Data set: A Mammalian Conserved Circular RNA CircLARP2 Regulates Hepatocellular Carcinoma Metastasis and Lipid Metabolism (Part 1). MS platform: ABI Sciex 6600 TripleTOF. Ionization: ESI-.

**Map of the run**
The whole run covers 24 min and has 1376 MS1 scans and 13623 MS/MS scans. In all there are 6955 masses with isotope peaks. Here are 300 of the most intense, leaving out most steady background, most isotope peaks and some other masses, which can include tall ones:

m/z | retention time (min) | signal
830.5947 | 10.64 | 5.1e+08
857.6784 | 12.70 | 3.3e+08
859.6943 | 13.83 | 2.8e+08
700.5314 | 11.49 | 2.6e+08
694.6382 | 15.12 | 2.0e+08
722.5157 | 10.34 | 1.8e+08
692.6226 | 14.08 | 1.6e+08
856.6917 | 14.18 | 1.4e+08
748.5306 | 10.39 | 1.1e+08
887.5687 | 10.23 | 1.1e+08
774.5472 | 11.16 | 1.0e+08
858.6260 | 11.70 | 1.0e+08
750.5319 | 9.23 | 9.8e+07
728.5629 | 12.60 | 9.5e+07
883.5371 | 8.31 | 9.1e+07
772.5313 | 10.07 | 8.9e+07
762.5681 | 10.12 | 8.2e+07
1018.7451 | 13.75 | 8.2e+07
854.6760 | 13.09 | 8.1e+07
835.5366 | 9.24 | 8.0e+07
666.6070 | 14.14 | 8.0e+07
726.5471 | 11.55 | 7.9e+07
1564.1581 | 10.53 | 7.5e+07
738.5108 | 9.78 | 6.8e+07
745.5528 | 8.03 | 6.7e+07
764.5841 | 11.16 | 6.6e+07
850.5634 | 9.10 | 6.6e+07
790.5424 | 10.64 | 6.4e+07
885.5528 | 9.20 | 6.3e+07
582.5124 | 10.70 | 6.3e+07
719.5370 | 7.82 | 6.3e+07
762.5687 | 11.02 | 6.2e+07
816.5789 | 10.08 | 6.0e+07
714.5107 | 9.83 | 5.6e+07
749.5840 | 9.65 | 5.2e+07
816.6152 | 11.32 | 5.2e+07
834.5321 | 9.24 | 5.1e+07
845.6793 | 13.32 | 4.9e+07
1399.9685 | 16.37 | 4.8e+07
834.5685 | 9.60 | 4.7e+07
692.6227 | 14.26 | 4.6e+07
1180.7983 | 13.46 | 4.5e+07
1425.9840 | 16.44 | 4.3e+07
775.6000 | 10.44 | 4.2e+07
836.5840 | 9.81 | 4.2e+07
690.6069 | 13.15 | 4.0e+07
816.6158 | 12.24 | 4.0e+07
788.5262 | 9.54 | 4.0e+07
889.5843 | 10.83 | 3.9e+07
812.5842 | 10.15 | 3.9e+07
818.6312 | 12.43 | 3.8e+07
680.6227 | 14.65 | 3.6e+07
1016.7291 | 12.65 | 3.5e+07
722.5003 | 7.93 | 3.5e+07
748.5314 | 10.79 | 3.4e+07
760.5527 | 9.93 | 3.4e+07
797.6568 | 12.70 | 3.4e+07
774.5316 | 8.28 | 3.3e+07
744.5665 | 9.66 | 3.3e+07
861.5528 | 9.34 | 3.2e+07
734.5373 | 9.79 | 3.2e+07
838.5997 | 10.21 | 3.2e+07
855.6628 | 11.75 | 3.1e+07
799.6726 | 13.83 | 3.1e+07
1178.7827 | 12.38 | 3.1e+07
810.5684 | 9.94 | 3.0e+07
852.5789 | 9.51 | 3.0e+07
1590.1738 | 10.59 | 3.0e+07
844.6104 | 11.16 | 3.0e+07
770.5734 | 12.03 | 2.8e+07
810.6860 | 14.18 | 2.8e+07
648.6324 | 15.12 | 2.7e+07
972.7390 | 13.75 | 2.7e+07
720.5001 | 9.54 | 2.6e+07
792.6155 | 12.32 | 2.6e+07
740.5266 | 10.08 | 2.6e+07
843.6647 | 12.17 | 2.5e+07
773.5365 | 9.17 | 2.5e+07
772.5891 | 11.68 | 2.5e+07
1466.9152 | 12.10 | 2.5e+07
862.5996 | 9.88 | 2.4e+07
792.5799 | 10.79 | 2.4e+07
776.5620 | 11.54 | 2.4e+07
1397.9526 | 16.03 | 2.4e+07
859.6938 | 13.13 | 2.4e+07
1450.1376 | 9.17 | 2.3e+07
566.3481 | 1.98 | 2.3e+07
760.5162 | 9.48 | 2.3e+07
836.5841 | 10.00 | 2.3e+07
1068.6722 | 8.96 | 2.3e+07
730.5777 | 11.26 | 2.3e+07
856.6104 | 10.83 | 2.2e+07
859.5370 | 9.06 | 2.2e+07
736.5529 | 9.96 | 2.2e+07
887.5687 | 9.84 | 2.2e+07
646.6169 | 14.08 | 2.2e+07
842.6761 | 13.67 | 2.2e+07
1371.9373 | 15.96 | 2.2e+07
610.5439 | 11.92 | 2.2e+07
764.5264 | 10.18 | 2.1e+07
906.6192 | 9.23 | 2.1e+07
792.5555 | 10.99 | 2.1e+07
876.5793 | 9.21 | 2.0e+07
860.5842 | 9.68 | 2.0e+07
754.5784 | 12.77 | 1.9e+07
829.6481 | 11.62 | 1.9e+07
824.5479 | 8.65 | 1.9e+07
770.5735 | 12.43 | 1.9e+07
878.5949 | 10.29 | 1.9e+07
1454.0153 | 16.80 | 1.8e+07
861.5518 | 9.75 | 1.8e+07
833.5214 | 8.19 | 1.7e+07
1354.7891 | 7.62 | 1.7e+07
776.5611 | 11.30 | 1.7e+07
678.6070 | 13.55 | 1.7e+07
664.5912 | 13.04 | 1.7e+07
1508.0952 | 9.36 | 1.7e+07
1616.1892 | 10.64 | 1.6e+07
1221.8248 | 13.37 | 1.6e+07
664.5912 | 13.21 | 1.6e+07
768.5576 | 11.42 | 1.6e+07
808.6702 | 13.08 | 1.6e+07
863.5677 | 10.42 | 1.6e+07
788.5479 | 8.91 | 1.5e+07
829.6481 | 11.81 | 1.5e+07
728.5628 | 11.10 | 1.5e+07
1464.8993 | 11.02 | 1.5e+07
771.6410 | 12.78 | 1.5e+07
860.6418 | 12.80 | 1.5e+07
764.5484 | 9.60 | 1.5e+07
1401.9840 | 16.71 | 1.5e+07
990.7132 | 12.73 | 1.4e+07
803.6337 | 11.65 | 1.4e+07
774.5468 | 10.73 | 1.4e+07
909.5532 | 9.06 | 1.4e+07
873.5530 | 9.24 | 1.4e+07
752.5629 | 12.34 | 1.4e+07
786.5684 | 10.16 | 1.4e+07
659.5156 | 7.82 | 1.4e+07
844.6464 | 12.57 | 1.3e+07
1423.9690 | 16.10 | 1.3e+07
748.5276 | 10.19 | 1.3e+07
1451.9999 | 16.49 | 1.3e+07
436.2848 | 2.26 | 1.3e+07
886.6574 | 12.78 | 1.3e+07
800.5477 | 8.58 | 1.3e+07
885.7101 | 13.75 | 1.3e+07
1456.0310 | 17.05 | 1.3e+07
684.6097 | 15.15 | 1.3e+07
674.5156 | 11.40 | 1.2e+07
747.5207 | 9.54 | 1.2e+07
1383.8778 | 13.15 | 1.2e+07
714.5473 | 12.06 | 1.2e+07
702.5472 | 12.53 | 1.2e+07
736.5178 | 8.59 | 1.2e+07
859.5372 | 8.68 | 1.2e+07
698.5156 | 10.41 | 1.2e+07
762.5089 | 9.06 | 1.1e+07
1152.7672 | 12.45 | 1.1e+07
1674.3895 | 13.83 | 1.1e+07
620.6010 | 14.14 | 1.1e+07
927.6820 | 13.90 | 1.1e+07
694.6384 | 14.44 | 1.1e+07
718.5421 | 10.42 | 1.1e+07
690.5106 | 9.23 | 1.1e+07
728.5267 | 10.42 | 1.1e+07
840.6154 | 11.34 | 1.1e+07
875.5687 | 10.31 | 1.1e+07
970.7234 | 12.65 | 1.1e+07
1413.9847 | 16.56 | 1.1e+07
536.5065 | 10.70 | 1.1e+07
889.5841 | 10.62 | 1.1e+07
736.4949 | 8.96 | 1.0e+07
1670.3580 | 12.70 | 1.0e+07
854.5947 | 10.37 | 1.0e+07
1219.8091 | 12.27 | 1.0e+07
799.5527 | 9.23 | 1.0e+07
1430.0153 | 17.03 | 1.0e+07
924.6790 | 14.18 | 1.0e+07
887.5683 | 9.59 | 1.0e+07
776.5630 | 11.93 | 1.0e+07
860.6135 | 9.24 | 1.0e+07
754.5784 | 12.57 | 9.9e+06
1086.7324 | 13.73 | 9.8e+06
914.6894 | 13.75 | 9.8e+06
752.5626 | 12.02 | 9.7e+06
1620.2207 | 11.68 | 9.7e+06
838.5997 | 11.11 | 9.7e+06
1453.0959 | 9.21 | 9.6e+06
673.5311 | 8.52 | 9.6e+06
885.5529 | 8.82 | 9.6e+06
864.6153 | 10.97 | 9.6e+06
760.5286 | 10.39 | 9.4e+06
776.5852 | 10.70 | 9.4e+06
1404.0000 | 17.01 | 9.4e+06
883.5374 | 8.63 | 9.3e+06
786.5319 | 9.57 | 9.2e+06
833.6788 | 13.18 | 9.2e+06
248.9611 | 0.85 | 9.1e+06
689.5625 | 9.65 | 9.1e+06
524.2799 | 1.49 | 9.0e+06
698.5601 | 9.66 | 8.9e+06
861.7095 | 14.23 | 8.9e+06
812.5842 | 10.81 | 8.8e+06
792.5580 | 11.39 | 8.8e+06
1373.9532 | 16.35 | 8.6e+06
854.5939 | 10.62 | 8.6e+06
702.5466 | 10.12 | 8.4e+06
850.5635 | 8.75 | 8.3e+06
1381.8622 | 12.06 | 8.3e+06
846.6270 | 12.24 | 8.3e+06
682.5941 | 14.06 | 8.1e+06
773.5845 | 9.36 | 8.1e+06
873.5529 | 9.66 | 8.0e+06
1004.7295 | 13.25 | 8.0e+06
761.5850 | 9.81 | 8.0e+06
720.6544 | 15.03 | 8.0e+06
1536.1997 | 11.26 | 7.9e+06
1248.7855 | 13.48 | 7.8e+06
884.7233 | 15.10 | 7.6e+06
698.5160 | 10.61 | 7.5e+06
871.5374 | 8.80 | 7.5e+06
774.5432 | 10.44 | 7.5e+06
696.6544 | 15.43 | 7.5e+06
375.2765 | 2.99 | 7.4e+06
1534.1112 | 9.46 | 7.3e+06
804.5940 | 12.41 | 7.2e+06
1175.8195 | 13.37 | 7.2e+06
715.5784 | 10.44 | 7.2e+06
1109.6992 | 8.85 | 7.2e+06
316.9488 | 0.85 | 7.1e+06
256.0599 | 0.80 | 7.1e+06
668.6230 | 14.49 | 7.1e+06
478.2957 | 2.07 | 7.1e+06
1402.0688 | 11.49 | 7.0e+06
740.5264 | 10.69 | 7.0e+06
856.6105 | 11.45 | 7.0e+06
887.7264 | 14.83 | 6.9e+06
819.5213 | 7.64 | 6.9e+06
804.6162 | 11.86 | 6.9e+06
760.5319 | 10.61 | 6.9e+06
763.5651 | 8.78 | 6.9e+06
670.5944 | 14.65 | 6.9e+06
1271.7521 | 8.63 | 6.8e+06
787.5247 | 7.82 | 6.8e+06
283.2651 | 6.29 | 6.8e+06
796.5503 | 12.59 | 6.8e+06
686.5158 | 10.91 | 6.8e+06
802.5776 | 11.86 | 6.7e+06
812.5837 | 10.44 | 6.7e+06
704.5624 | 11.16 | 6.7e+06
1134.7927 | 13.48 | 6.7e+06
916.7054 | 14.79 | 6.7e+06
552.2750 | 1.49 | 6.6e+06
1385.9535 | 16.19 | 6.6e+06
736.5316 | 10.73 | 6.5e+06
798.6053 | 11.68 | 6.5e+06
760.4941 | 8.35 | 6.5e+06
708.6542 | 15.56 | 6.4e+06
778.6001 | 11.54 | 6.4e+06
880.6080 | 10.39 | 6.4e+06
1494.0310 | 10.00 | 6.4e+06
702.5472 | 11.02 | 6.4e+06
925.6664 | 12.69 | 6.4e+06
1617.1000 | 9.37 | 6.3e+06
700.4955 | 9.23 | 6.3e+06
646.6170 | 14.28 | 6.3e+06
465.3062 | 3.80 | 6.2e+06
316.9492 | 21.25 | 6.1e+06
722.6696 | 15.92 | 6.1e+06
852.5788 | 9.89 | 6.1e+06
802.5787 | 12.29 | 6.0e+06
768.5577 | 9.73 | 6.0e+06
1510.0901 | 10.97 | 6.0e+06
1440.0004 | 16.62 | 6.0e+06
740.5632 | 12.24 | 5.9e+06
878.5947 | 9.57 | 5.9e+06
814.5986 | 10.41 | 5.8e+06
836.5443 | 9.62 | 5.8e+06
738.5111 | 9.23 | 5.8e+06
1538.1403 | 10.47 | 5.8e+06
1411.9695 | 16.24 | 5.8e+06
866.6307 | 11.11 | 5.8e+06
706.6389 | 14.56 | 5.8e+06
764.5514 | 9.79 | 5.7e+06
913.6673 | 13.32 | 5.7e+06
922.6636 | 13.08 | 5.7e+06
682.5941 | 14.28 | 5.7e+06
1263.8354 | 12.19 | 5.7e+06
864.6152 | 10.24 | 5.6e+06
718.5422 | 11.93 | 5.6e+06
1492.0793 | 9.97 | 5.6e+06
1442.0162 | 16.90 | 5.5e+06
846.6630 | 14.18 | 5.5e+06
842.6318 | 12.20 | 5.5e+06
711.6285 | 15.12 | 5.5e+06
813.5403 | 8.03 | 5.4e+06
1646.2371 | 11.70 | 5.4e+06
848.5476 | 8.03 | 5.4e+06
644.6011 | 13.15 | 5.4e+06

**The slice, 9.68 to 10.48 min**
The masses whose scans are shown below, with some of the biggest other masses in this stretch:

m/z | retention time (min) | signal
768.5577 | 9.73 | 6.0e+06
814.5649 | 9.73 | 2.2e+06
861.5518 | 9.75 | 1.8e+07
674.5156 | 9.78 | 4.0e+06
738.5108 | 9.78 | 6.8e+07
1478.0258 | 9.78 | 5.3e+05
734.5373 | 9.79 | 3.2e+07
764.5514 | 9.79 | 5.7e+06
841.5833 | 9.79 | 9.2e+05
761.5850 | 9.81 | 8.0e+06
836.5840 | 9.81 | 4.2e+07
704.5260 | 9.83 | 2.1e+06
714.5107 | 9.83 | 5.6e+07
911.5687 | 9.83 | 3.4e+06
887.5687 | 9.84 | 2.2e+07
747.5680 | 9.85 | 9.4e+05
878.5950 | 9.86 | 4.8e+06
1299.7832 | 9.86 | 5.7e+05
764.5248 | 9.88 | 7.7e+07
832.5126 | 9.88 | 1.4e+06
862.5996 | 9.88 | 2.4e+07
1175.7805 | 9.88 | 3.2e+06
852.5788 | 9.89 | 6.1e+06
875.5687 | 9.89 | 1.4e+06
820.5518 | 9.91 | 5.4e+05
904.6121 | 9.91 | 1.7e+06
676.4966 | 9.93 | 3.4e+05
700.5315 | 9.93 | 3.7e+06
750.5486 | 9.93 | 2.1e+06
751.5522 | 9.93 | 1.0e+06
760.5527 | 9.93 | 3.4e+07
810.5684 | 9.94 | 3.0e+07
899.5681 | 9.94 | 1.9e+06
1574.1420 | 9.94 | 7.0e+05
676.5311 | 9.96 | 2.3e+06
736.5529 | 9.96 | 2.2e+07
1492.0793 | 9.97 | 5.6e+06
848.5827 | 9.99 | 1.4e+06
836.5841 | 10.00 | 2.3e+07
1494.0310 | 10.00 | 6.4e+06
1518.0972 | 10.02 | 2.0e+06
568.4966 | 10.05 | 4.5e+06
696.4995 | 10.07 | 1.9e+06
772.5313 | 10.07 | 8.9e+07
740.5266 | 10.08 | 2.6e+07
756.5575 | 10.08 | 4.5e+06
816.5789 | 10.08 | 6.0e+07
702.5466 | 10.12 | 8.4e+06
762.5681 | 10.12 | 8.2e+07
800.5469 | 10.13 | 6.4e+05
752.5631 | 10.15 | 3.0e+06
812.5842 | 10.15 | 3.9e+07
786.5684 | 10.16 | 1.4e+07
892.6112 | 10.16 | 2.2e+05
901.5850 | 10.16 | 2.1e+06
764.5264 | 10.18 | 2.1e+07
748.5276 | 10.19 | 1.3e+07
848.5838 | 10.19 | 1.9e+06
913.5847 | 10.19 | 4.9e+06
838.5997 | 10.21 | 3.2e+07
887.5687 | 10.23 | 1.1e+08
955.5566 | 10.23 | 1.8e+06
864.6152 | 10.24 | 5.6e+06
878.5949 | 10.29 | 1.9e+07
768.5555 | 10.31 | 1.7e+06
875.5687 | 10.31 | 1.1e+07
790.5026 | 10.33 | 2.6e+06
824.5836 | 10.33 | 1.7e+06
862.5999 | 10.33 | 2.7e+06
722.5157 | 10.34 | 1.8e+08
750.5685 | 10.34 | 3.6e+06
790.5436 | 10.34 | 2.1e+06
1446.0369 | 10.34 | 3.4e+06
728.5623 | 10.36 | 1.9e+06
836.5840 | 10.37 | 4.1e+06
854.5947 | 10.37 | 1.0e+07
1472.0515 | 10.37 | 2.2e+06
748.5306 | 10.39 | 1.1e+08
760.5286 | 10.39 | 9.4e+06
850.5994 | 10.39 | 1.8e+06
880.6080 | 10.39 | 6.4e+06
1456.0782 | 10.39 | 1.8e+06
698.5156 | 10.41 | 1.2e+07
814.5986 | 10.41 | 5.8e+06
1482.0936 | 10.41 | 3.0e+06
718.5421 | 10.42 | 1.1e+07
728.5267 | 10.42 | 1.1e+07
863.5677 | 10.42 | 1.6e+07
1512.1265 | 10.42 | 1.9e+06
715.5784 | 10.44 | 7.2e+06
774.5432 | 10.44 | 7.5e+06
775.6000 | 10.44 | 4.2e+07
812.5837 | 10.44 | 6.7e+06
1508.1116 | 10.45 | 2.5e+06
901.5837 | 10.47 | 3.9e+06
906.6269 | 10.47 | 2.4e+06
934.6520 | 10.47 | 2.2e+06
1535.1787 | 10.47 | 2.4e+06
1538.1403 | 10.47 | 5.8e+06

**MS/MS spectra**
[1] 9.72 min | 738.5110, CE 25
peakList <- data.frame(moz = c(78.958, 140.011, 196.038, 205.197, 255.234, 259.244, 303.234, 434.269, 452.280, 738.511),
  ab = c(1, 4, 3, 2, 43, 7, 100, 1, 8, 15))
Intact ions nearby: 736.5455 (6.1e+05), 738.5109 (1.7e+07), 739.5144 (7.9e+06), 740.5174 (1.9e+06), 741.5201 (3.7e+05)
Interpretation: PE 16:0_20:4, C41H74NO8P, [M-H]-; phosphatidylethanolamine by its class-specific fragments.
Peak assignments: 738.511: C41H73NO8P- precursor | 452.280: C21H43NO7P- | 303.234: C20H31O2- | 259.244: C19H31- | 255.234: C16H31O2-

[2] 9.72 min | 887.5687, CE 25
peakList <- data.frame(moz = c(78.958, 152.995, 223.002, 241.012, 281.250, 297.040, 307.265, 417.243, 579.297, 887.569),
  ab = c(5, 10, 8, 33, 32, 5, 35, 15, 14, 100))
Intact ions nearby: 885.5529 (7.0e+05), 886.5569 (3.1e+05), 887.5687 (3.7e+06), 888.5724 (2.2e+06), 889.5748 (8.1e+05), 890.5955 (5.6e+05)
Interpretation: Fragments are those of a phosphatidylinositol. Mass fits PI 18:1_20:2, C47H85O13P, as [M-H]-.
Peak assignments: 887.569: C47H84O13P- precursor | 579.297: C27H48O11P- | 417.243: C21H38O6P- | 307.265: C20H35O2- | 297.040: C9H14O9P- | 281.250: C18H33O2- | 241.012: C6H10O8P- | 223.002: C6H8O7P- | 152.995: C3H6O5P-

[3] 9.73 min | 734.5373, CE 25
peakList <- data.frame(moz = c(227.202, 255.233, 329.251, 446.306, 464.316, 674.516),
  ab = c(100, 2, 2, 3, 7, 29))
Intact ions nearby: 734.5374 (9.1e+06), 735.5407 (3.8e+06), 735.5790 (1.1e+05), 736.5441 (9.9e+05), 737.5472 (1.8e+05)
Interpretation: Composition C39H77NO9P-; not identified further. Class: Glycerophospholipids.
Peak assignments: 674.516: C37H73NO7P- | 464.316: C23H47NO6P- | 227.202: C14H27O2-

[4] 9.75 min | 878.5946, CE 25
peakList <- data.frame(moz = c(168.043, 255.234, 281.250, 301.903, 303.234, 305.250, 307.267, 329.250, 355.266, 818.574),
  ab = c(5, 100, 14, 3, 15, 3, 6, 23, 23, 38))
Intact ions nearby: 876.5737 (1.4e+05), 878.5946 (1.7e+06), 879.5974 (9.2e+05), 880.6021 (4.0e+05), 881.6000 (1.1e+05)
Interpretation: Lipid: PC 40:6 (C48H84NO8P, [M+HCOO]-).
Peak assignments: 818.574: C47H81NO8P- | 355.266: C24H35O2- | 329.250: C22H33O2- | 303.234: C20H31O2- | 281.250: C18H33O2- | 255.234: C16H31O2- | 168.043: C4H11NO4P-

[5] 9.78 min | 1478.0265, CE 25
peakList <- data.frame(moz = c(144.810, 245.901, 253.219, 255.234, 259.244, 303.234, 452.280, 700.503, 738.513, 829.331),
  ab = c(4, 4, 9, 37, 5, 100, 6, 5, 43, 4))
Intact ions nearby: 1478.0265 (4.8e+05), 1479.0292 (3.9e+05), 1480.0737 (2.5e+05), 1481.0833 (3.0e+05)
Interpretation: Comes out with scan 1, and the two masses fit one molecule, C41H74NO8P, as [M-H]- there and [2M-H]- here. A weak lead: PE 36:4, C41H74NO8P, [2M-H]-. This ion alone may not settle the call.
Peak assignments: 452.280: C21H43NO7P- | 303.234: C20H31O2- | 259.244: C19H31- | 255.234: C16H31O2- | 253.219: C16H29O2-

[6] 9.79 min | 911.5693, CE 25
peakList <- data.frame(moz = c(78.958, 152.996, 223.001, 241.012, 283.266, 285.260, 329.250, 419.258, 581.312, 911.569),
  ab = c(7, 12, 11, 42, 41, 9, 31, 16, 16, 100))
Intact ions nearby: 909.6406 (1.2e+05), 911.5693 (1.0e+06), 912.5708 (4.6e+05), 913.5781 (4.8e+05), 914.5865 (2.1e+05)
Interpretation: Lipid: PI 18:0_22:5 (C49H85O13P, [M-H]-).
Peak assignments: 911.569: C49H84O13P- precursor | 581.312: C27H50O11P- | 419.258: C21H40O6P- | 329.250: C22H33O2- | 285.260: C21H33- | 283.266: C18H35O2- | 241.012: C6H10O8P- | 223.001: C6H8O7P- | 152.996: C3H6O5P-

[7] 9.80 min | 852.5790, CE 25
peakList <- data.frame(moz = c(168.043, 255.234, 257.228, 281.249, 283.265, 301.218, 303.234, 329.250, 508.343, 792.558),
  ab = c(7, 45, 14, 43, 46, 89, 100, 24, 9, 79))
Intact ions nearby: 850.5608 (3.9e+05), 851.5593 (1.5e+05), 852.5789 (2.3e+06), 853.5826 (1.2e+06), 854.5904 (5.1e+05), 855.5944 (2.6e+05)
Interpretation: [M+HCOO]- of PC 38:5, C46H82NO8P (rule-based lipid annotation).
Peak assignments: 792.558: C45H79NO8P- | 508.343: C25H51NO7P- | 329.250: C22H33O2- | 303.234: C20H31O2- | 301.218: C20H29O2- | 283.265: C18H35O2- | 281.249: C18H33O2- | 257.228: C19H29- | 255.234: C16H31O2- | 168.043: C4H11NO4P-

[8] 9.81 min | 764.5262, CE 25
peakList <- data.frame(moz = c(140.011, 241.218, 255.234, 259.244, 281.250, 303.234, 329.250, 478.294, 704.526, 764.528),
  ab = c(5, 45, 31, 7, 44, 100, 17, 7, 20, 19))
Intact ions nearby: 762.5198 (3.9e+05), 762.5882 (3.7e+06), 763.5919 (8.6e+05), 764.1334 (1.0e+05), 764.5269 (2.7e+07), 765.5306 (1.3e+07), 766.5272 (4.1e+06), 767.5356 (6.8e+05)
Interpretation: phosphatidylethanolamine; PE 38:5; C43H76NO8P; [M-H]-.
Peak assignments: 764.528: C43H75NO8P- precursor | 478.294: C23H45NO7P- | 329.250: C22H33O2- | 303.234: C20H31O2- | 281.250: C18H33O2- | 259.244: C19H31- | 255.234: C16H31O2- | 241.218: C15H29O2-

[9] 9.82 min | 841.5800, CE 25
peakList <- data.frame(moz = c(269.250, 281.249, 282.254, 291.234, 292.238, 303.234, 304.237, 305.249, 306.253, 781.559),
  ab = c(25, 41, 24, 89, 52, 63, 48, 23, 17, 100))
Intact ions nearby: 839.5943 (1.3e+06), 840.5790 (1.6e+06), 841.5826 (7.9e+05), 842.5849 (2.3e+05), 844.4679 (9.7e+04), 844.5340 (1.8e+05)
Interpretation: Tentative composition C46H83NO10P-. The selected precursor is its M+1 isotope peak.

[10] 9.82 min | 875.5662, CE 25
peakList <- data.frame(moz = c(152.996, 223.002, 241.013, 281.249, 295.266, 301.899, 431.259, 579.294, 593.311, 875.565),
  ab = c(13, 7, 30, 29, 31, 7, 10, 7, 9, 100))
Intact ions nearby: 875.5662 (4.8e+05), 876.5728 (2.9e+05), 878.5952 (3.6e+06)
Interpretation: Fragments are those of a phosphatidylinositol. Mass fits PI 18:1_19:1, C46H85O13P, as [M-H]-.
Peak assignments: 875.565: C46H84O13P- precursor | 593.311: C28H50O11P- | 579.294: C27H48O11P- | 431.259: C22H40O6P- | 295.266: C19H35O2- | 281.249: C18H33O2- | 241.013: C6H10O8P- | 223.002: C6H8O7P- | 152.996: C3H6O5P-

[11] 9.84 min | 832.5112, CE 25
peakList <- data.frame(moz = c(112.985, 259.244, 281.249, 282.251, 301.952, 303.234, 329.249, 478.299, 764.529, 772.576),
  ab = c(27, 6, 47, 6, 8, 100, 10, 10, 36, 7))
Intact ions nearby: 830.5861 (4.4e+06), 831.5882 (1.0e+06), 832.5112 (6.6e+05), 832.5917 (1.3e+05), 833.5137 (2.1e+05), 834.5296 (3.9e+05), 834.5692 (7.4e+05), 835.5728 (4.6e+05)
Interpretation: Comes out with scan 8, and together they fit one molecule, C43H76NO8P, as [M-H]- there and [M-H+HCOONa]- here. Likely the lipid PE 38:5 (C43H76NO8P, [M-H+HCOONa]-). This ion alone may not settle the call.
Peak assignments: 329.249: C22H33O2- | 303.234: C20H31O2- | 281.249: C18H33O2- | 259.244: C19H31-

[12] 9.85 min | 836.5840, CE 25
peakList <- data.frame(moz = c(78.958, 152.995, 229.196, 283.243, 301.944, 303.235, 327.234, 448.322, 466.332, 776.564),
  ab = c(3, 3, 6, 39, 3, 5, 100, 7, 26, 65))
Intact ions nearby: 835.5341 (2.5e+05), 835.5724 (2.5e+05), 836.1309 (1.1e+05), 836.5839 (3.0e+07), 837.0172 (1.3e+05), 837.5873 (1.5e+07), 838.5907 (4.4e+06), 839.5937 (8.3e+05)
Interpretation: A weak lead: PC O-38:6, C46H82NO7P, [M+HCOO]-.
Peak assignments: 776.564: C45H79NO7P- | 466.332: C23H49NO6P- | 327.234: C22H31O2- | 303.235: C20H31O2- | 229.196: C17H25-

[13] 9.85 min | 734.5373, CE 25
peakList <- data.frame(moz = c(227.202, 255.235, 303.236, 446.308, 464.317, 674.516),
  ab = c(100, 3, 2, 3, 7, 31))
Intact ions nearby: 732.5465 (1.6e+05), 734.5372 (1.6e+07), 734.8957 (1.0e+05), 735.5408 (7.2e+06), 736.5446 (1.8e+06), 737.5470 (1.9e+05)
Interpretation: A weak lead: PC O-30:1, C38H76NO7P, [M+HCOO]-.
Peak assignments: 674.516: C37H73NO7P- | 464.317: C23H47NO6P- | 227.202: C14H27O2-

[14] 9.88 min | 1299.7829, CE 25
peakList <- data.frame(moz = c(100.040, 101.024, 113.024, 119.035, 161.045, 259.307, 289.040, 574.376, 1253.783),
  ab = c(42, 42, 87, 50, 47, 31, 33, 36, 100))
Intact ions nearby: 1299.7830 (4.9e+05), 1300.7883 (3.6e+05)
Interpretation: Likely formula C62H114N2O23 ([M+HCOO]-, ion C63H115N2O25-).
Ranked candidates for C62H114N2O23 [M+HCOO]-: GA1 d18:1/18:0, CCCCCCCCCCCCCC=CC(O)C(COC1OC(CO)C(OC2OC(CO)C(OC3OC(CO)C(O)C(OC4OC(CO)C(O)C(O)C4O)C3NC(C)=O)C(O)C2O)C(O)C1O)NC(=O)CCCCCCCCCCCCCCCCC: 0.20 | none of these: 0.80
Peak assignments: 161.045: C6H9O5- | 119.035: C4H7O4- | 113.024: C5H5O3- | 101.024: C4H5O3- | 100.040: C4H6NO2-

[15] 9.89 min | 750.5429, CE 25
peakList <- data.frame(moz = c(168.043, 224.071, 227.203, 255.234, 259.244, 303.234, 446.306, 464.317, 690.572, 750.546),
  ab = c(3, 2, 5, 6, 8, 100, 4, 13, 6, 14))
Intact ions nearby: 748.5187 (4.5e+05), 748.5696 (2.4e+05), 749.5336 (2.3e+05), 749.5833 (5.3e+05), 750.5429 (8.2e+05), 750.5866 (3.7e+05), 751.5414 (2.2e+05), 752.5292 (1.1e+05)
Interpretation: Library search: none. Formula: undetermined.

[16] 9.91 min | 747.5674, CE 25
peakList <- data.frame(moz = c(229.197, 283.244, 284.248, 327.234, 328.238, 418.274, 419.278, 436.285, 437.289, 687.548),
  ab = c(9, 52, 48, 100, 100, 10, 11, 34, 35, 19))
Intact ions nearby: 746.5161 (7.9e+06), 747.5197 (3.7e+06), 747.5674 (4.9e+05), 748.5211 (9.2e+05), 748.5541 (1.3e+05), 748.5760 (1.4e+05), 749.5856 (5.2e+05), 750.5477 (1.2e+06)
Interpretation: Tentative composition C40H80N2O8P-. This scan alone may not settle the call. The spectrum may be mixed.
Peak assignments: 687.548: C38H76N2O6P- | 436.285: C21H43NO6P- | 418.274: C21H41NO5P- | 327.234: C22H31O2- | 283.244: C21H31- | 229.197: C17H25-

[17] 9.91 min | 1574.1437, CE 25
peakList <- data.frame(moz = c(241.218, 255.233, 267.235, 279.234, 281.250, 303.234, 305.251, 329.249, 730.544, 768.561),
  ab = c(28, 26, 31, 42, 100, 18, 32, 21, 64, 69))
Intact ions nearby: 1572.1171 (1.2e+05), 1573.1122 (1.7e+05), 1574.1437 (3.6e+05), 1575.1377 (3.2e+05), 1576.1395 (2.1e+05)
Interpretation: Likely the lipid PS O-37:2 (C43H82NO9P, [2M-H]-). This ion alone may not settle the call.
Peak assignments: 329.249: C22H33O2- | 303.234: C20H31O2- | 281.250: C18H33O2- | 279.234: C18H31O2- | 267.235: C17H31O2- | 255.233: C16H31O2- | 241.218: C15H29O2-

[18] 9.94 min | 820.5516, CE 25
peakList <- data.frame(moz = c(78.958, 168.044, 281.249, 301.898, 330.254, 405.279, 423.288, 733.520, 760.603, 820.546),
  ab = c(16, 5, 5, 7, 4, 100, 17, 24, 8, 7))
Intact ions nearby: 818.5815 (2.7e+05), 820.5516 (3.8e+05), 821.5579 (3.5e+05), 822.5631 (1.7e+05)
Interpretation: A weak lead: PS O-40:6, C46H80NO9P, [M-H]-.
Peak assignments: 820.546: C46H79NO9P- precursor | 733.520: C43H74O7P- | 423.288: C21H44O6P- | 405.279: C21H42O5P- | 281.249: C18H33O2- | 168.044: C4H11NO4P-

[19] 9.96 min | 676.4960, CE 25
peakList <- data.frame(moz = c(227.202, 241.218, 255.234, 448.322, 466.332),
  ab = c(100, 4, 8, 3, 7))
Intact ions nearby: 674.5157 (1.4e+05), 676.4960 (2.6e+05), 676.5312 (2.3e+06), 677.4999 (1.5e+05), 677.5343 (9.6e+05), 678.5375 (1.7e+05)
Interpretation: Likely formula C36H72NO8P ([M-H]-, ion C36H71NO8P-). Class: Glycerophospholipids. The spectrum may be mixed.
Peak assignments: 466.332: C23H49NO6P- | 255.234: C16H31O2- | 227.202: C14H27O2-

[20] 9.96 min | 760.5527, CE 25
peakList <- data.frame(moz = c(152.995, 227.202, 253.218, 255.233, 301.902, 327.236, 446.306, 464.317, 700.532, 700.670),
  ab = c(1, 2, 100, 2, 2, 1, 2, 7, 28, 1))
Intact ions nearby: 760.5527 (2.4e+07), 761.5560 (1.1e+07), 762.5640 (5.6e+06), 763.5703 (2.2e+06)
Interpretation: Likely formula C40H78NO7P ([M+HCOO]-, ion C41H79NO9P-). Class: Glycerophospholipids.
Peak assignments: 700.532: C39H75NO7P- | 464.317: C23H47NO6P- | 253.218: C16H29O2-

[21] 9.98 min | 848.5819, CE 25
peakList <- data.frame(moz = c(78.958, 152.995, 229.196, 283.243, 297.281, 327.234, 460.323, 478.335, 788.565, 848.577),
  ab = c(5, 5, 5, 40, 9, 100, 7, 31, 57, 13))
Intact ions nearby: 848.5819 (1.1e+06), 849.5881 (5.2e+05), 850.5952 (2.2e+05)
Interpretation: Likely formula C47H82NO7P ([M+HCOO]-, ion C48H83NO9P-). Class: Glycerophospholipids.
Peak assignments: 848.577: C48H83NO9P- precursor | 478.335: C31H44NO3- | 460.323: C31H42NO2- | 327.234: C22H31O2- | 297.281: C19H37O2- | 283.243: C21H31- | 152.995: C3H6O5P-

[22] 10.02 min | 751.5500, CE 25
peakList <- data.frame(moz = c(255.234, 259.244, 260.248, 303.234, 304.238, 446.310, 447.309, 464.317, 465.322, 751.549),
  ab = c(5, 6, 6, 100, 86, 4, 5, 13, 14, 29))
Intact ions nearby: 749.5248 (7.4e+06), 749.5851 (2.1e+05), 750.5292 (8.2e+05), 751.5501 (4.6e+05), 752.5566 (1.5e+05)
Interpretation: [M-H]- of PE O-38:5, C43H78NO7P. The selected precursor is its M+1 isotope peak.

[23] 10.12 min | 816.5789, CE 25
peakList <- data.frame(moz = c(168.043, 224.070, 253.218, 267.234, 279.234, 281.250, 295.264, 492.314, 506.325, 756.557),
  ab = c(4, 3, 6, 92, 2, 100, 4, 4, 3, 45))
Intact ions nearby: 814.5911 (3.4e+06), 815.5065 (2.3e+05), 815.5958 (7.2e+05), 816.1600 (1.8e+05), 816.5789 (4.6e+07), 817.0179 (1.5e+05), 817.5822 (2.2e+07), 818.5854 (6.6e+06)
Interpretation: The fragments point to phosphatidylcholine: PC 17:1_18:1, C43H82NO8P, [M+HCOO]-.
Peak assignments: 756.557: C42H79NO8P- | 295.264: C19H35O2- | 281.250: C18H33O2- | 267.234: C17H31O2- | 253.218: C16H29O2- | 168.043: C4H11NO4P-

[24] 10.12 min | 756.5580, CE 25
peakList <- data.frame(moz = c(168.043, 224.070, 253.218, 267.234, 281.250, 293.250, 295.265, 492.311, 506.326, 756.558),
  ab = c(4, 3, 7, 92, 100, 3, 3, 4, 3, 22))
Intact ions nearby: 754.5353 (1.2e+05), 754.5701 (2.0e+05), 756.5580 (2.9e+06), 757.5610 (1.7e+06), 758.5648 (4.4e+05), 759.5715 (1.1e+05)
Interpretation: Appears at about the same time as scan 23, whose fragments include this mass, so it may be a piece formed before the scan. Going by this scan only: Composition C42H79NO8P-; not identified further. Class: Glycerophospholipids.
Peak assignments: 756.558: C42H79NO8P- precursor | 281.250: C18H33O2- | 267.234: C17H31O2- | 253.218: C16H29O2- | 168.043: C4H11NO4P-

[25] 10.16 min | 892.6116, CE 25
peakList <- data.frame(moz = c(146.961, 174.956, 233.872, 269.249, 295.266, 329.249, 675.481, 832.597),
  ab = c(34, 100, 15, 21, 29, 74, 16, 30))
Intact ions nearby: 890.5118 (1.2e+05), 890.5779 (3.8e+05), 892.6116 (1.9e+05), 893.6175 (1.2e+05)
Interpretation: Composition C50H87NO10P-; not identified further.

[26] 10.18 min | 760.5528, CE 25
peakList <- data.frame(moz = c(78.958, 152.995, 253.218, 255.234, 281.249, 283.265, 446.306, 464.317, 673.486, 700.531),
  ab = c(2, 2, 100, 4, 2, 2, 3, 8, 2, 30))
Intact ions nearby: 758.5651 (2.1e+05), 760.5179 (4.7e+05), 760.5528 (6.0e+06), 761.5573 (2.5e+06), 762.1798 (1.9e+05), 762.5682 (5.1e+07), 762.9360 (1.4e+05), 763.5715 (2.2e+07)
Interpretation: Likely formula C40H78NO7P ([M+HCOO]-, ion C41H79NO9P-). Class: Glycerophospholipids.
Peak assignments: 700.531: C39H75NO7P- | 464.317: C23H47NO6P- | 255.234: C16H31O2- | 253.218: C16H29O2-

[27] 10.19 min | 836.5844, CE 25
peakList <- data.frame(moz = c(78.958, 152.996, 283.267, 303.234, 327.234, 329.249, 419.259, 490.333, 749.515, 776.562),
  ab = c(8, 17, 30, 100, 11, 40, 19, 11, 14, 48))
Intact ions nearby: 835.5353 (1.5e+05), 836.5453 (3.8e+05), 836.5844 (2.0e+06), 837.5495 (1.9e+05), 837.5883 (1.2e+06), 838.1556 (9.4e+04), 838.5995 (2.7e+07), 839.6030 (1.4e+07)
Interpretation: A weak lead: PC O-38:6, C46H82NO7P, [M+HCOO]-.
Peak assignments: 776.562: C45H79NO7P- | 749.515: C43H74O8P- | 490.333: C25H49NO6P- | 419.259: C21H40O6P- | 329.249: C22H33O2- | 327.234: C22H31O2- | 303.234: C20H31O2- | 152.996: C3H6O5P-

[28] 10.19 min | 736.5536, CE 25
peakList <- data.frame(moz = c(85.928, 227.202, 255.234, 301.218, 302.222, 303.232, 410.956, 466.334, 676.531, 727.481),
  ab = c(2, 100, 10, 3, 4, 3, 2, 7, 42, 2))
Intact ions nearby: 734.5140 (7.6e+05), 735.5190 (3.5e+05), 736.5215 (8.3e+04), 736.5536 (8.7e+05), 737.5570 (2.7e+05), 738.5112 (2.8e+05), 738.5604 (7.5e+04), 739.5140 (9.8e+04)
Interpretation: Likely the lipid PC O-30:0 (C38H78NO7P, [M+HCOO]-).
Peak assignments: 676.531: C37H75NO7P- | 255.234: C16H31O2- | 227.202: C14H27O2-

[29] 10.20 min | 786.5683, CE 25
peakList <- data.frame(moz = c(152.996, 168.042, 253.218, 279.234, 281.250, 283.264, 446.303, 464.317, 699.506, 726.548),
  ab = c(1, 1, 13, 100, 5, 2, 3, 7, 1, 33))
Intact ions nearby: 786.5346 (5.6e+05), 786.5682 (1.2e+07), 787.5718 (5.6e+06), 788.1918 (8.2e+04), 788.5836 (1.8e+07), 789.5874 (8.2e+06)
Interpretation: [M+HCOO]- of PC O-34:3, C42H80NO7P.
Peak assignments: 726.548: C41H77NO7P- | 464.317: C23H47NO6P- | 281.250: C18H33O2- | 279.234: C18H31O2- | 253.218: C16H29O2-

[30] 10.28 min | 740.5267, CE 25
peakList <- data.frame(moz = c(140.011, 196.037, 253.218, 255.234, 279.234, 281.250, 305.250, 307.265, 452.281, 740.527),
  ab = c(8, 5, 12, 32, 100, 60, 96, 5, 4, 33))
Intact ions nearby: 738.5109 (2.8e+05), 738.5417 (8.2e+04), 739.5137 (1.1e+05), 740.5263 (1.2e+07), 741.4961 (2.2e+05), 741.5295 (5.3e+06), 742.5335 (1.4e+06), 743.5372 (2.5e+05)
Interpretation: Level 3: PE 36:3 | C41H76NO8P | [M-H]-.
Peak assignments: 740.527: C41H75NO8P- precursor | 307.265: C20H35O2- | 305.250: C20H33O2- | 281.250: C18H33O2- | 279.234: C18H31O2- | 255.234: C16H31O2- | 253.218: C16H29O2- | 140.011: C2H7NO4P-

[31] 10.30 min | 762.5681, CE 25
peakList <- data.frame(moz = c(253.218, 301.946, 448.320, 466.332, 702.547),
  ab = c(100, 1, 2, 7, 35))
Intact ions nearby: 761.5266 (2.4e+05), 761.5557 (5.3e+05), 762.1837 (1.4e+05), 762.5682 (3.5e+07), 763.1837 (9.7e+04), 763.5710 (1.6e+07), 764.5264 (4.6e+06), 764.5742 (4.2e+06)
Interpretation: A weak lead: PC O-32:1, C40H80NO7P, [M+HCOO]-.
Peak assignments: 702.547: C39H77NO7P- | 466.332: C23H49NO6P- | 253.218: C16H29O2-

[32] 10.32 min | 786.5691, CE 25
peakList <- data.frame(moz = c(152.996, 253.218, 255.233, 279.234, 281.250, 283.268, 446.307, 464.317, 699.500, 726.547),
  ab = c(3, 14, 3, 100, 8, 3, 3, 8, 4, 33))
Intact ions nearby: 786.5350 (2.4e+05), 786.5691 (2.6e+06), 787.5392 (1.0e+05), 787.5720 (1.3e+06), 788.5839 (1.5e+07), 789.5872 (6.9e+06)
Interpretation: [M+HCOO]- of PC O-34:3, C42H80NO7P.
Peak assignments: 726.547: C41H77NO7P- | 464.317: C23H47NO6P- | 281.250: C18H33O2- | 279.234: C18H31O2- | 253.218: C16H29O2-

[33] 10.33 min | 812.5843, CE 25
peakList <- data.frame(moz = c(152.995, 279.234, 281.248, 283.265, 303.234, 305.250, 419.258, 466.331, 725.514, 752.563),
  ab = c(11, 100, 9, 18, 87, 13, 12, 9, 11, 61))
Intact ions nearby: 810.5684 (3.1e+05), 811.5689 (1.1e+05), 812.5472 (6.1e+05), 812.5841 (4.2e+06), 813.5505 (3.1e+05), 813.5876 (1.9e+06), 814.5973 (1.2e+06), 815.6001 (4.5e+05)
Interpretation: Likely formula C44H82NO7P ([M+HCOO]-, ion C45H83NO9P-). Class: Glycerophospholipids.
Peak assignments: 752.563: C43H79NO7P- | 725.514: C41H74O8P- | 466.331: C23H49NO6P- | 419.258: C21H40O6P- | 305.250: C20H33O2- | 303.234: C20H31O2- | 283.265: C18H35O2- | 279.234: C18H31O2- | 152.995: C3H6O5P-

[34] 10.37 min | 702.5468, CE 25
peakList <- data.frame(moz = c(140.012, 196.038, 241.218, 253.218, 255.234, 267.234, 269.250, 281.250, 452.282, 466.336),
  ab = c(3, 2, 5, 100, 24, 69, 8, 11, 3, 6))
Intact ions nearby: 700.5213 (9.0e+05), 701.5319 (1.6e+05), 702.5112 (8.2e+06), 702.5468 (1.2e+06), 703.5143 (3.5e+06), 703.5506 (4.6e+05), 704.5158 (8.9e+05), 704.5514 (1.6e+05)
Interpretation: Comes out with scan 31, whose fragments include this mass, so it may be a piece formed before the scan. Without that clue: [M-H]- of PC O-31:1, C39H78NO7P.
Peak assignments: 281.250: C18H33O2- | 269.250: C17H33O2- | 267.234: C17H31O2- | 255.234: C16H31O2- | 253.218: C16H29O2- | 241.218: C15H29O2-

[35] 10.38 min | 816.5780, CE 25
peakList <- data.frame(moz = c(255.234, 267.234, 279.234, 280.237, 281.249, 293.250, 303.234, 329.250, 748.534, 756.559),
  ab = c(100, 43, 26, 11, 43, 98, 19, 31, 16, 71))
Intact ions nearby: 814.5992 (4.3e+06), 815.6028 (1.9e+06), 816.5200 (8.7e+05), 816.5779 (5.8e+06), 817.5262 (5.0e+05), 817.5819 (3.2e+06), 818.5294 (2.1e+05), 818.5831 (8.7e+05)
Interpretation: phosphatidylcholine; PC 35:2; C43H82NO8P; [M+HCOO]-.
Peak assignments: 756.559: C42H79NO8P- | 329.250: C22H33O2- | 303.234: C20H31O2- | 293.250: C19H33O2- | 281.249: C18H33O2- | 279.234: C18H31O2- | 267.234: C17H31O2- | 255.234: C16H31O2-

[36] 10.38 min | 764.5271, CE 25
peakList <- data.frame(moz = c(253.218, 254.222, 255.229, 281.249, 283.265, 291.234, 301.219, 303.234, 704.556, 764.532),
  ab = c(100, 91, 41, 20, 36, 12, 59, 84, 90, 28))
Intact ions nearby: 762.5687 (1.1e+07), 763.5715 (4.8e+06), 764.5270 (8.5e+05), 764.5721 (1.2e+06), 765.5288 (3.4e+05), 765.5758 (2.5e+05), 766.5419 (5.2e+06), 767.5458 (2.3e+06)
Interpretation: Likely formula C43H76NO8P ([M-H]-, ion C43H75NO8P-). Class: Glycerophospholipids.
Peak assignments: 764.532: C43H75NO8P- precursor | 303.234: C20H31O2- | 301.219: C20H29O2- | 291.234: C19H31O2- | 283.265: C18H35O2- | 281.249: C18H33O2- | 253.218: C16H29O2-

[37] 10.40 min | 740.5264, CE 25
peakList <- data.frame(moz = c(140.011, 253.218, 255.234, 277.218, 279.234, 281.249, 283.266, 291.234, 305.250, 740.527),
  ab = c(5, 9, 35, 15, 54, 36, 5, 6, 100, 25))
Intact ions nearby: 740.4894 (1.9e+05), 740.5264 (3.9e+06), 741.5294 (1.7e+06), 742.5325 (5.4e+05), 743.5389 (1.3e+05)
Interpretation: PE 36:3, C41H76NO8P, [M-H]-; phosphatidylethanolamine by its class-specific fragments.
Peak assignments: 740.527: C41H75NO8P- precursor | 305.250: C20H33O2- | 291.234: C19H31O2- | 283.266: C18H35O2- | 281.249: C18H33O2- | 279.234: C18H31O2- | 277.218: C18H29O2- | 255.234: C16H31O2- | 253.218: C16H29O2-

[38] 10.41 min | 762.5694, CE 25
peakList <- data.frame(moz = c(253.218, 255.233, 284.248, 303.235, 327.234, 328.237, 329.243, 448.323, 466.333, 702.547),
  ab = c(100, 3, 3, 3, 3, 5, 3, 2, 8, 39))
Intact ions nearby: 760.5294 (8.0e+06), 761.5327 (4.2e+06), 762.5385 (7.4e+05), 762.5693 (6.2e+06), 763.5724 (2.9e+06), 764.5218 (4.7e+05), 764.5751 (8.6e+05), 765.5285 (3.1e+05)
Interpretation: A weak lead: PC O-32:1, C40H80NO7P, [M+HCOO]-.
Peak assignments: 702.547: C39H77NO7P- | 466.333: C23H49NO6P- | 253.218: C16H29O2-

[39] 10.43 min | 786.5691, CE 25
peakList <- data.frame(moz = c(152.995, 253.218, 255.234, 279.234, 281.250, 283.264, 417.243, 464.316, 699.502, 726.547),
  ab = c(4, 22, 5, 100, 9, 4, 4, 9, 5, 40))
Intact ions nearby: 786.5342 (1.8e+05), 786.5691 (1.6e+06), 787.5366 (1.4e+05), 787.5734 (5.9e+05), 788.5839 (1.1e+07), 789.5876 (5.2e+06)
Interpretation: [M+HCOO]- of PC O-34:3, C42H80NO7P.
Peak assignments: 726.547: C41H77NO7P- | 464.316: C23H47NO6P- | 283.264: C18H35O2- | 281.250: C18H33O2- | 279.234: C18H31O2- | 255.234: C16H31O2- | 253.218: C16H29O2-

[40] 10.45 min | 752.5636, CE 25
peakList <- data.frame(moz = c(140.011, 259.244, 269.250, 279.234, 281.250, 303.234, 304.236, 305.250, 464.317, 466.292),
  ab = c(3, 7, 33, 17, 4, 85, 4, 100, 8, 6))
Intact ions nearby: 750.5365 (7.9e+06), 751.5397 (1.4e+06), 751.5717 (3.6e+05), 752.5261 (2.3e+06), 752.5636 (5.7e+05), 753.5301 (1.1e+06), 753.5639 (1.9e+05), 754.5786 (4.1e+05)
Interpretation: Elutes with scan 33, whose fragments include this mass, so it may be a piece formed before the scan. From this scan alone: Likely formula C43H80NO7P ([M-H]-, ion C43H79NO7P-). Class: Glycerophospholipids.
Peak assignments: 464.317: C23H47NO6P- | 305.250: C20H33O2- | 303.234: C20H31O2- | 279.234: C18H31O2- | 269.250: C17H33O2- | 259.244: C19H31-

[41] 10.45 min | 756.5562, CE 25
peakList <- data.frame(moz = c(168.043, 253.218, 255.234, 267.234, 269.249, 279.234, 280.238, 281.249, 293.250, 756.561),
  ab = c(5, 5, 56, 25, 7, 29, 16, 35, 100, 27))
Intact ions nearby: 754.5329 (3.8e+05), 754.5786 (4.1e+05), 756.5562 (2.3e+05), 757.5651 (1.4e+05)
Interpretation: This mass peaks at the same time as that of scan 23, whose fragments include this mass, so it may be a piece formed before the scan. From this scan alone: Likely formula C42H80NO8P ([M-H]-, ion C42H79NO8P-). Class: Glycerophospholipids.
Peak assignments: 756.561: C42H79NO8P- precursor | 293.250: C19H33O2- | 281.249: C18H33O2- | 279.234: C18H31O2- | 269.249: C17H33O2- | 267.234: C17H31O2- | 255.234: C16H31O2- | 253.218: C16H29O2- | 168.043: C4H11NO4P-

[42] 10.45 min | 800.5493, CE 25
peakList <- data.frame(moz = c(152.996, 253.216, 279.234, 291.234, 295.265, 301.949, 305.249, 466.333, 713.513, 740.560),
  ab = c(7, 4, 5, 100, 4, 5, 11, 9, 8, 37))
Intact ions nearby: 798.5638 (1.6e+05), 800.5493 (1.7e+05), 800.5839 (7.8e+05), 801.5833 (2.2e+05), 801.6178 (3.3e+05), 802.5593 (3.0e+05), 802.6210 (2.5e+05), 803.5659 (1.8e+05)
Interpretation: Tentative composition C43H79NO10P-. This ion alone may not settle the call. The spectrum may be mixed.
Peak assignments: 713.513: C40H74O8P- | 466.333: C23H49NO6P- | 305.249: C20H33O2- | 295.265: C19H35O2- | 291.234: C19H31O2- | 279.234: C18H31O2- | 152.996: C3H6O5P-

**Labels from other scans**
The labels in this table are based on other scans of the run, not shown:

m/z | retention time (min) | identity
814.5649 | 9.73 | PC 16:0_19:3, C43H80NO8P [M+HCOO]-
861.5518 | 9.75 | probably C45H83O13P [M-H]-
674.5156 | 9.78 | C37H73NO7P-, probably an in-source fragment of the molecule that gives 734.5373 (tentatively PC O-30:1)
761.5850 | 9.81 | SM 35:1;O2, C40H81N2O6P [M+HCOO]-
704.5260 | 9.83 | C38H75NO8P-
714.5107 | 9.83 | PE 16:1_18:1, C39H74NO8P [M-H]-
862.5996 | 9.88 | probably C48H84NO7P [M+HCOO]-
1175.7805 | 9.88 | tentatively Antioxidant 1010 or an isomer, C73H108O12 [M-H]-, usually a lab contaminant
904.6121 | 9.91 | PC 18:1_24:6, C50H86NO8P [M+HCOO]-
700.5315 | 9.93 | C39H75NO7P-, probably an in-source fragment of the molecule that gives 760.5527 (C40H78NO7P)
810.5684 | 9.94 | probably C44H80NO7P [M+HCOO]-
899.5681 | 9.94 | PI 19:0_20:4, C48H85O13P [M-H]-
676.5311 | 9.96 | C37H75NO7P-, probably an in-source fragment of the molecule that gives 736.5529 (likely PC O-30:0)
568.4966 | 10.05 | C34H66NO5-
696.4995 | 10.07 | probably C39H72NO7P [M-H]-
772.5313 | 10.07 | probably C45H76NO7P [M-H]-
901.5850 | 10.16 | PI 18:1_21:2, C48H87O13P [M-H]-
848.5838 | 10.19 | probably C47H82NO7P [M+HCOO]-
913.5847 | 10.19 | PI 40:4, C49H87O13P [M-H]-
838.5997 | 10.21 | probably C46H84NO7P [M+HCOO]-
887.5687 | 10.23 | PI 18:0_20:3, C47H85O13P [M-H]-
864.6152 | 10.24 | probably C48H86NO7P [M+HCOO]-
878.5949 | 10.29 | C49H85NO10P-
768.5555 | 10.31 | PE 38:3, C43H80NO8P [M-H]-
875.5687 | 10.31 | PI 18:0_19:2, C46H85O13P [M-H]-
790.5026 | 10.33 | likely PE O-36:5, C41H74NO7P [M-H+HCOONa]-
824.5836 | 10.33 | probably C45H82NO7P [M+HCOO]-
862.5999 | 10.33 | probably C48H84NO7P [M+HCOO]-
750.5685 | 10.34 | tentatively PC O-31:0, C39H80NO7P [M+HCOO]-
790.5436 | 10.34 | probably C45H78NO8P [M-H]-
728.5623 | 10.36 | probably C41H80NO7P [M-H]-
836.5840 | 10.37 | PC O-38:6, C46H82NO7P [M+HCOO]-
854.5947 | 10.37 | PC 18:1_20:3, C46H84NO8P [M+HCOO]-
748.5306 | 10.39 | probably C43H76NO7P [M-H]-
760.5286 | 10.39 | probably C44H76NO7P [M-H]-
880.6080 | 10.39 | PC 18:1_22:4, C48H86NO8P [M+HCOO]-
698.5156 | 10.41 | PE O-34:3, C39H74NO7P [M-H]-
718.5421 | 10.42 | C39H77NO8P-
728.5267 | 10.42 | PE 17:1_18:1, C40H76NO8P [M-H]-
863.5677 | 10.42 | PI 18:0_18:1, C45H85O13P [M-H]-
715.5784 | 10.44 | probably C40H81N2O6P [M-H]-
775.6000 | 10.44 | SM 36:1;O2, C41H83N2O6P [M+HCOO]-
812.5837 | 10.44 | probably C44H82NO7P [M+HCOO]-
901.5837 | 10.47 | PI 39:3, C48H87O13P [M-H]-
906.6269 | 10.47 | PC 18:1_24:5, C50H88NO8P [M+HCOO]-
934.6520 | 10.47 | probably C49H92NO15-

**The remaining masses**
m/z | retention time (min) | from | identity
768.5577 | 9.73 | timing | probably [M-H]- of the molecule that gives 814.5649 (PC 16:0_19:3)
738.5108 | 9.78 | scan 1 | PE 16:0_20:4, C41H74NO8P [M-H]-
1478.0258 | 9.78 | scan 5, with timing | probably [2M-H]- of the molecule that gives 738.5108 (PE 16:0_20:4)
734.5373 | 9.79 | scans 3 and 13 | tentatively PC O-30:1, C38H76NO7P [M+HCOO]-
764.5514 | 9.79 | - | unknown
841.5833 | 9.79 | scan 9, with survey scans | probably an isotope peak of 840.5792
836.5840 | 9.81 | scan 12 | tentatively PC O-38:6, C46H82NO7P [M+HCOO]-
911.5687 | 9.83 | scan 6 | PI 18:0_22:5, C49H85O13P [M-H]-
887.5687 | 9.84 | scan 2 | PI 18:1_20:2, C47H85O13P [M-H]-
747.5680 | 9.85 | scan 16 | tentatively C40H80N2O8P- (the spectrum may be mixed)
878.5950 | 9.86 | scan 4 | PC 40:6, C48H84NO8P [M+HCOO]-
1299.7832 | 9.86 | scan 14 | probably C62H114N2O23 [M+HCOO]-
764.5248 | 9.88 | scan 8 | PE 38:5, C43H76NO8P [M-H]-
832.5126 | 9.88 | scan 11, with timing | probably [M-H+HCOONa]- of the molecule that gives 764.5248 (PE 38:5)
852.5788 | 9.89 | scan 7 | PC 38:5, C46H82NO8P [M+HCOO]-
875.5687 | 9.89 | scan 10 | PI 18:1_19:1, C46H85O13P [M-H]-
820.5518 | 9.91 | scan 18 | tentatively PS O-40:6, C46H80NO9P [M-H]-
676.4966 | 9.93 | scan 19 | probably C36H72NO8P [M-H]- (the spectrum may be mixed)
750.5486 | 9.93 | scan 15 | unknown
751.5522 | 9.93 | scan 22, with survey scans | probably an isotope peak of 750.5486
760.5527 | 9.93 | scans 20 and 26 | probably C40H78NO7P [M+HCOO]-
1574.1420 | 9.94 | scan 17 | likely PS O-37:2, C43H82NO9P [2M-H]-
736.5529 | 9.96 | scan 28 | likely PC O-30:0, C38H78NO7P [M+HCOO]-
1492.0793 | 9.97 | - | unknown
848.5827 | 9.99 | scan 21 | probably C47H82NO7P [M+HCOO]-
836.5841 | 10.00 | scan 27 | tentatively PC O-38:6, C46H82NO7P [M+HCOO]-
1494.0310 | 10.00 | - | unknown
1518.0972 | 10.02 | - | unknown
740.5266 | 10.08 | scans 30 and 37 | PE 36:3, C41H76NO8P [M-H]-
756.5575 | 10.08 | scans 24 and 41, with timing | C42H79NO8P-, probably an in-source fragment of the molecule that gives 816.5789 (PC 17:1_18:1)
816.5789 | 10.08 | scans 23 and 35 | PC 17:1_18:1, C43H82NO8P [M+HCOO]-
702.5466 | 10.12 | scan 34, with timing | PC O-31:1, C39H78NO7P [M-H]-, though it may just be an in-source fragment of the molecule that gives 762.5681 (tentatively PC O-32:1)
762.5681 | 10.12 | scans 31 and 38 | tentatively PC O-32:1, C40H80NO7P [M+HCOO]-
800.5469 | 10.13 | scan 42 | tentatively C43H79NO10P- (the spectrum may be mixed)
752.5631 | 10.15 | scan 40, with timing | C43H79NO7P-, probably an in-source fragment of the molecule that gives 812.5842 (C44H82NO7P)
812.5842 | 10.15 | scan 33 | probably C44H82NO7P [M+HCOO]-
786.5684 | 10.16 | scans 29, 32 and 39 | PC O-34:3, C42H80NO7P [M+HCOO]-
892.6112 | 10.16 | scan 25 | probably C50H87NO10P-
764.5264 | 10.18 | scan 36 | probably C43H76NO8P [M-H]-
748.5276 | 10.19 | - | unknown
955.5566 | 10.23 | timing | probably [M-H+HCOONa]- of the molecule that gives 887.5687 (PI 18:0_20:3)
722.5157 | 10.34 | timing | probably [M-H]- of the molecule that gives 790.5026 (likely PE O-36:5)
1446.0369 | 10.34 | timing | probably [2M-H]- of the molecule that gives 790.5026 (likely PE O-36:5)
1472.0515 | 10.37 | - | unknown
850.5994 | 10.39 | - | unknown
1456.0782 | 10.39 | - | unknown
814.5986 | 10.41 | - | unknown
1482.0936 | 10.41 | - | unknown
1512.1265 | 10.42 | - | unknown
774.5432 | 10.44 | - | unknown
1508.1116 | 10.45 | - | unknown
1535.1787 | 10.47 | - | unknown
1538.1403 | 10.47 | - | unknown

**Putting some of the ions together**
- At 9.73 min, 2 masses probably come from one molecule, PC 16:0_19:3 (C43H80NO8P): 814.5649 [M+HCOO]- and 768.5577 [M-H]-.
- At 9.78 min, 2 masses probably come from one molecule, PE 16:0_20:4 (C41H74NO8P): 738.5108 [M-H]- and 1478.0258 [2M-H]-.
- At 9.79 min, 2 masses probably come from one molecule, tentatively PC O-30:1 (C38H76NO7P): 734.5373 [M+HCOO]- and 674.5156 fragment.
- At 9.88 min, 2 masses probably come from one molecule, PE 38:5 (C43H76NO8P): 764.5248 [M-H]- and 832.5126 [M-H+HCOONa]-.
- At 9.93 min, 2 masses probably come from one molecule, C40H78NO7P: 760.5527 [M+HCOO]- and 700.5315 fragment.
- At 9.96 min, 2 masses probably come from one molecule, likely PC O-30:0 (C38H78NO7P): 736.5529 [M+HCOO]- and 676.5311 fragment.
- At 10.08 min, 2 masses probably come from one molecule, PC 17:1_18:1 (C43H82NO8P): 816.5789 [M+HCOO]- and 756.5575 fragment.
- At 10.15 min, 2 masses probably come from one molecule, C44H82NO7P: 812.5842 [M+HCOO]- and 752.5631 fragment.
- At 10.23 min, 2 masses probably come from one molecule, PI 18:0_20:3 (C47H85O13P): 887.5687 [M-H]- and 955.5566 [M-H+HCOONa]-.
- At 10.33 min, 3 masses probably come from one molecule, likely PE O-36:5 (C41H74NO7P): 790.5026 [M-H+HCOONa]-, 722.5157 [M-H]- and 1446.0369 [2M-H]-.